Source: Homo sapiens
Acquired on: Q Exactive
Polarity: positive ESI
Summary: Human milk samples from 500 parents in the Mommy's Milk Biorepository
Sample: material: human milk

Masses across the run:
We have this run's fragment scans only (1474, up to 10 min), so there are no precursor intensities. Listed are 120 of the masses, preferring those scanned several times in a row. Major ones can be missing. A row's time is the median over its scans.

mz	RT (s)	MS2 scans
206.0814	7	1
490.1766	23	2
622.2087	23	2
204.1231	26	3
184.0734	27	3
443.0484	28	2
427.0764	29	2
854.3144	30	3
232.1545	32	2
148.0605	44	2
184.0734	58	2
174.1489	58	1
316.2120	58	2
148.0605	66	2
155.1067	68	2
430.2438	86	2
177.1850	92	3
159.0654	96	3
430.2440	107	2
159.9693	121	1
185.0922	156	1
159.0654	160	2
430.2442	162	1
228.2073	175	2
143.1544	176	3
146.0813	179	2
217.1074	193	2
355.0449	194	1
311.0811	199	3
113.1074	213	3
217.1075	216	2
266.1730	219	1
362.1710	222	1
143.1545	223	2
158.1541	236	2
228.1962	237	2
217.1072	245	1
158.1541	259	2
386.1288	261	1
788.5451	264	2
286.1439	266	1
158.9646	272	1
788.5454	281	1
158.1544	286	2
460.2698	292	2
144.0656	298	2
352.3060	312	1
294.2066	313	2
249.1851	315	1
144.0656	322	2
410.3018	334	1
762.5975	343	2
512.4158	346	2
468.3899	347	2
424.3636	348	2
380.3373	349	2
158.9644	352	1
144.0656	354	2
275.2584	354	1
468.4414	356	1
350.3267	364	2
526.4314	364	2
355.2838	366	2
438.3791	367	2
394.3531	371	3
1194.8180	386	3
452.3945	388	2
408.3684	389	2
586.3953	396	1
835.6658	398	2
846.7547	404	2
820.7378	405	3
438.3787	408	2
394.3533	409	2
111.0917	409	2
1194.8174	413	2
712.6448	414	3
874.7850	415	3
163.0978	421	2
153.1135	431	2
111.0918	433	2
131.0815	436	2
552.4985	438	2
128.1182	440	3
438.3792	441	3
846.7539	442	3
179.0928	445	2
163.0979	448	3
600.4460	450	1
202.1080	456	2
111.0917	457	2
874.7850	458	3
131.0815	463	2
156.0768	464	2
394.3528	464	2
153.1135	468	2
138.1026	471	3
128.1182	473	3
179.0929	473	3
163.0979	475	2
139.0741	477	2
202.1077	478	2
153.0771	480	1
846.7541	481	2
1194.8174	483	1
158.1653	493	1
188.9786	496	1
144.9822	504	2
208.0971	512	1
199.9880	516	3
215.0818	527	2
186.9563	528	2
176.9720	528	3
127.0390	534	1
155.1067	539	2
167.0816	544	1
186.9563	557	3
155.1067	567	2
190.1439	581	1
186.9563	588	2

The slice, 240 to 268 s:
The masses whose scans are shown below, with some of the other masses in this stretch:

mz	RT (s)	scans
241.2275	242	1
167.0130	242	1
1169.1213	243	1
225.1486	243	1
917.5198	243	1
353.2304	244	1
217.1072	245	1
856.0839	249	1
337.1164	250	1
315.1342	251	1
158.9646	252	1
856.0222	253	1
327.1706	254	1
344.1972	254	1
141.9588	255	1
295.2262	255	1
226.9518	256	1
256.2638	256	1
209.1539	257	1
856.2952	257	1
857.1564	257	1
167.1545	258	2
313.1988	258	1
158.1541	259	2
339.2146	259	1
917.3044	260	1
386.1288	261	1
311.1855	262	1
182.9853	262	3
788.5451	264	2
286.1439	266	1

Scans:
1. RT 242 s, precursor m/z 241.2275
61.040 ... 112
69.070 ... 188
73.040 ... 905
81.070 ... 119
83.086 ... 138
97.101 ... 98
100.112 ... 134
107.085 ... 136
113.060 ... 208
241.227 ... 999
C14H29N2O+; most likely C14H28N2O as [M+H]+. No structure assigned. (p = 0.83).
Fragment ions:
69.070 C5H9+
73.040 C2H5N2O+
81.070 C6H9+
83.086 C6H11+
97.101 C7H13+
100.112 C6H14N+
107.085 C8H11+
241.227 C14H29N2O+ precursor

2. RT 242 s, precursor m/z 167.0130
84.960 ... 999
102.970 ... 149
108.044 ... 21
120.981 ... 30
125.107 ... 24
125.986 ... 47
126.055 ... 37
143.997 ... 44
Reads as inorganic or metal-containing ion. (p = 0.80)

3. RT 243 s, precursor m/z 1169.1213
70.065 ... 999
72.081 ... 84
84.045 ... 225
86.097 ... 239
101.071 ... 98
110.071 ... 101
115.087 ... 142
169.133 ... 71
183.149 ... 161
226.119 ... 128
Low-mass fragments fit 169.133 C9H17N2O+, 115.087 C5H11N2O+, 110.071 C5H8N3+, 101.071 C4H9N2O+, 86.097 C5H12N+, 84.045 C4H6NO+, 72.081 C4H10N+, 70.065 C4H8N+.

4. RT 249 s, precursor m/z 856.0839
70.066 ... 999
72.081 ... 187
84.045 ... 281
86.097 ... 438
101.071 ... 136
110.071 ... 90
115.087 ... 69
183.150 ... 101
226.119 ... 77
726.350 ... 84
Low-mass fragments fit 115.087 C5H11N2O+, 110.071 C5H8N3+, 101.071 C4H9N2O+, 86.097 C5H12N+, 84.045 C4H6NO+, 72.081 C4H10N+, 70.066 C4H8N+.

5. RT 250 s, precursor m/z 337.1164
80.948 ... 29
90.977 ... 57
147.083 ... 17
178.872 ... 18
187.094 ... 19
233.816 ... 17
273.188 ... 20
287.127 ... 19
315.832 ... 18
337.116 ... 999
Tentative composition C17H18N2NaO4+. This ion alone may not settle the call.

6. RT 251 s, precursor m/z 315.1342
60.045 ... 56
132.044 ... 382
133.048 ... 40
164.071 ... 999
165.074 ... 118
Likely COC(=O)Nc1ccc(Cc2ccc(NC(=O)OC)cc2)cc1 (C17H18N2O4, [M+H]+). (p = 0.74). Likely class: Benzene and substituted derivatives.
Chance of each structure for C17H18N2O4 [M+H]+:
74% COC(=O)Nc1ccc(Cc2ccc(NC(=O)OC)cc2)cc1
26% other
Fragment ions:
60.045 C2H6NO+
132.044 C8H6NO+
164.071 C9H10NO2+

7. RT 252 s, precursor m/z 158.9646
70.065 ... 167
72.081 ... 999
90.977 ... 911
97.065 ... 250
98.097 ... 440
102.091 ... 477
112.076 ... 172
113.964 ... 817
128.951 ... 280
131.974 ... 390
Reads as salt cluster ion. A better scan would help confirm this. (p = 0.78)

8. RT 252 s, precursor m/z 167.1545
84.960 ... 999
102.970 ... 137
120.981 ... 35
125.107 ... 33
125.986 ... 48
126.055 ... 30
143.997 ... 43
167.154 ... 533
Tentative composition C10H19N2+. This ion alone may not settle the call. Some main peaks are unassigned, so the spectrum may be mixed.

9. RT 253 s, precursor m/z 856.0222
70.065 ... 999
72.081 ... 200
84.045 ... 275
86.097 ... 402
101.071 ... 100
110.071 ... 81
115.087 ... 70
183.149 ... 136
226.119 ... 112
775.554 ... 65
Low-mass fragments fit 115.087 C5H11N2O+, 110.071 C5H8N3+, 101.071 C4H9N2O+, 86.097 C5H12N+, 84.045 C4H6NO+, 72.081 C4H10N+, 70.065 C4H8N+.

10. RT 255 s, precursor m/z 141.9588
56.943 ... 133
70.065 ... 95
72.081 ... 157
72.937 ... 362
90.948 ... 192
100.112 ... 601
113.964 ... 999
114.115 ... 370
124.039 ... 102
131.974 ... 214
Reads as inorganic or metal-containing ion. (p = 0.80)

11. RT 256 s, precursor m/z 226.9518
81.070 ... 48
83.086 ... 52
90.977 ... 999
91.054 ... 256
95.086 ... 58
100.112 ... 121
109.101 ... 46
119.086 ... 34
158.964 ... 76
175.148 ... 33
Reads as salt cluster ion. (p = 0.97)

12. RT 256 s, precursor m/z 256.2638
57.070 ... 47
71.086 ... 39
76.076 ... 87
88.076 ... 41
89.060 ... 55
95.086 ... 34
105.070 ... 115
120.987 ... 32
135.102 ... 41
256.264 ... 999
C16H34NO+; most likely C16H33NO as [M+H]+. No structure assigned. (p = 0.73).
Fragment ions:
57.070 C4H9+
71.086 C5H11+
76.076 C3H10NO+
88.076 C4H10NO+
95.086 C7H11+
256.264 C16H34NO+ precursor

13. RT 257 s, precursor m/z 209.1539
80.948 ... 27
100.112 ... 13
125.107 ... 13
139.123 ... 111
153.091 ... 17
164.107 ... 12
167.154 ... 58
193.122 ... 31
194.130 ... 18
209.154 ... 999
Tentative composition C13H21O2+.

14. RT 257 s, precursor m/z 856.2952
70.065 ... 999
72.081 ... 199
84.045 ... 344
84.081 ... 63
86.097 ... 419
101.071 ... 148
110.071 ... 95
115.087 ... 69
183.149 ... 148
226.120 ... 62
Low-mass fragments fit 115.087 C5H11N2O+, 110.071 C5H8N3+, 101.071 C4H9N2O+, 86.097 C5H12N+, 84.081 C5H10N+, 84.045 C4H6NO+, 72.081 C4H10N+, 70.065 C4H8N+.

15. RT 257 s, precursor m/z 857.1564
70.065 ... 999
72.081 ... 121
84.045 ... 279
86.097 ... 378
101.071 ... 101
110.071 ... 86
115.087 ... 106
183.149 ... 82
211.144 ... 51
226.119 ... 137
Low-mass fragments fit 115.087 C5H11N2O+, 110.071 C5H8N3+, 101.071 C4H9N2O+, 86.097 C5H12N+, 84.045 C4H6NO+, 72.081 C4H10N+, 70.065 C4H8N+.

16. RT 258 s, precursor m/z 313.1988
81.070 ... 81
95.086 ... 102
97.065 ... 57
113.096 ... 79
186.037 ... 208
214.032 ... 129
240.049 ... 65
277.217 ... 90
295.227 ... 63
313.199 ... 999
Low-mass fragments fit 113.096 C7H13O+, 97.065 C6H9O+, 95.086 C7H11+, 81.070 C6H9+.

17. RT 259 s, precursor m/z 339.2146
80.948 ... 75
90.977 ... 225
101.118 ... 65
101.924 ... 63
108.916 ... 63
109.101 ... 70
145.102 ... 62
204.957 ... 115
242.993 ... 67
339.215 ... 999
Tentative composition C17H32NaO5+. This ion alone may not settle the call.

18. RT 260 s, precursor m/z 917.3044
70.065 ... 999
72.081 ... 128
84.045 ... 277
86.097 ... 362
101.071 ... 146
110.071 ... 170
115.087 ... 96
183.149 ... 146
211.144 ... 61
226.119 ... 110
Low-mass fragments fit 115.087 C5H11N2O+, 110.071 C5H8N3+, 101.071 C4H9N2O+, 86.097 C5H12N+, 84.045 C4H6NO+, 72.081 C4H10N+, 70.065 C4H8N+.

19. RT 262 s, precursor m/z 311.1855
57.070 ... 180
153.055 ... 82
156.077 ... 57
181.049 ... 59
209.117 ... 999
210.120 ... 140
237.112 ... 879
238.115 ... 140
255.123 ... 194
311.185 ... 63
C17H27O5+; most likely C17H26O5 as [M+H]+. No structure assigned. (p = 0.80).
Fragment ions:
57.070 C4H9+
153.055 C8H9O3+
181.049 C9H9O4+
209.117 C12H17O3+
237.112 C13H17O4+ (loss of C4H10O)
255.123 C13H19O5+ (loss of C4H8)
311.185 C17H27O5+ precursor

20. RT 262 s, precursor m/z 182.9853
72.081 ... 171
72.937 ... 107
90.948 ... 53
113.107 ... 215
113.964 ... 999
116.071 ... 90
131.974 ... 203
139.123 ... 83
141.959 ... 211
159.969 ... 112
Reads as inorganic or metal-containing ion. (p = 0.80)

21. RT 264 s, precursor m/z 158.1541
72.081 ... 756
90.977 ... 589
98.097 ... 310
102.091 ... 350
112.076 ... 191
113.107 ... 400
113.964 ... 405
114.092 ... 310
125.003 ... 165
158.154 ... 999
C9H20NO+; most likely C9H19NO as [M+H]+. No structure assigned.

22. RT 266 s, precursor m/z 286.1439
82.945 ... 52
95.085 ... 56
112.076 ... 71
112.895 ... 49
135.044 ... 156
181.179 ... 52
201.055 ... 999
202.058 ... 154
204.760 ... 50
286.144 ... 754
Composition C17H20NO3+; not identified further. (p = 0.98). Likely class: Benzodioxoles. A better scan would help confirm this.
Fragment ions:
95.085 C7H11+
112.076 C6H10NO+
135.044 C8H7O2+
201.055 C12H9O3+ (loss of C5H11N)
286.144 C17H20NO3+ precursor

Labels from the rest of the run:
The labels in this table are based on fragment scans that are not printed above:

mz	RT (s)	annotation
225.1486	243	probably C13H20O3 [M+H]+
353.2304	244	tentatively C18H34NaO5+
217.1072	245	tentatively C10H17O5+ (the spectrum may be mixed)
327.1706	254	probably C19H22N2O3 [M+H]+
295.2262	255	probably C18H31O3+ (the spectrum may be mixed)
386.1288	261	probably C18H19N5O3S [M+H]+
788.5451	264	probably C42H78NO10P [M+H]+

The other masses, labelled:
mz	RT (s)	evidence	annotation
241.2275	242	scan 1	probably C14H28N2O [M+H]+
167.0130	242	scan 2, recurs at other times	probably an inorganic or metal-containing ion (perhaps background, or a peak's tail)
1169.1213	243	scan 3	unassigned
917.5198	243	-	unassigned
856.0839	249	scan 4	unassigned
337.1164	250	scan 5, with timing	probably [M+Na]+ of the molecule that gives 315.1342 (likely COC(=O)Nc1ccc(Cc2ccc(NC(=O)OC)cc2)cc1), usually a lab contaminant
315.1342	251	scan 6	likely COC(=O)Nc1ccc(Cc2ccc(NC(=O)OC)cc2)cc1, C17H18N2O4 [M+H]+, usually a lab contaminant
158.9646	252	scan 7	probably a salt cluster ion
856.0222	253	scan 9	unassigned
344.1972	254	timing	probably [M+NH4]+ of the molecule that gives 327.1706 (C19H22N2O3)
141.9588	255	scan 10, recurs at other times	probably an inorganic or metal-containing ion (perhaps background, or a peak's tail)
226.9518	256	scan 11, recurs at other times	probably a salt cluster ion (perhaps background, or a peak's tail)
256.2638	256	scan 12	probably C16H33NO [M+H]+
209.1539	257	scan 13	tentatively C13H21O2+
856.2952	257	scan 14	unassigned
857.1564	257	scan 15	unassigned
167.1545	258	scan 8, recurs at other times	tentatively C10H19N2+ (the spectrum may be mixed) (perhaps background, or a peak's tail)
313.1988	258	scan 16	unassigned
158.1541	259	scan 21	probably C9H19NO [M+H]+
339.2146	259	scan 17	tentatively C17H32NaO5+
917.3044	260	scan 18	unassigned
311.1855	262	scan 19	probably C17H26O5 [M+H]+
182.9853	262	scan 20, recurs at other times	probably an inorganic or metal-containing ion (perhaps background, or a peak's tail)
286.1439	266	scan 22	probably C17H20NO3+

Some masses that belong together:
- At 251 s, 2 masses probably come from one molecule, likely COC(=O)Nc1ccc(Cc2ccc(NC(=O)OC)cc2)cc1 (C17H18N2O4), usually a lab contaminant: 315.1342 [M+H]+ and 337.1164 [M+Na]+.
- At 254 s, 2 masses probably come from one molecule, C19H22N2O3: 327.1706 [M+H]+ and 344.1972 [M+NH4]+.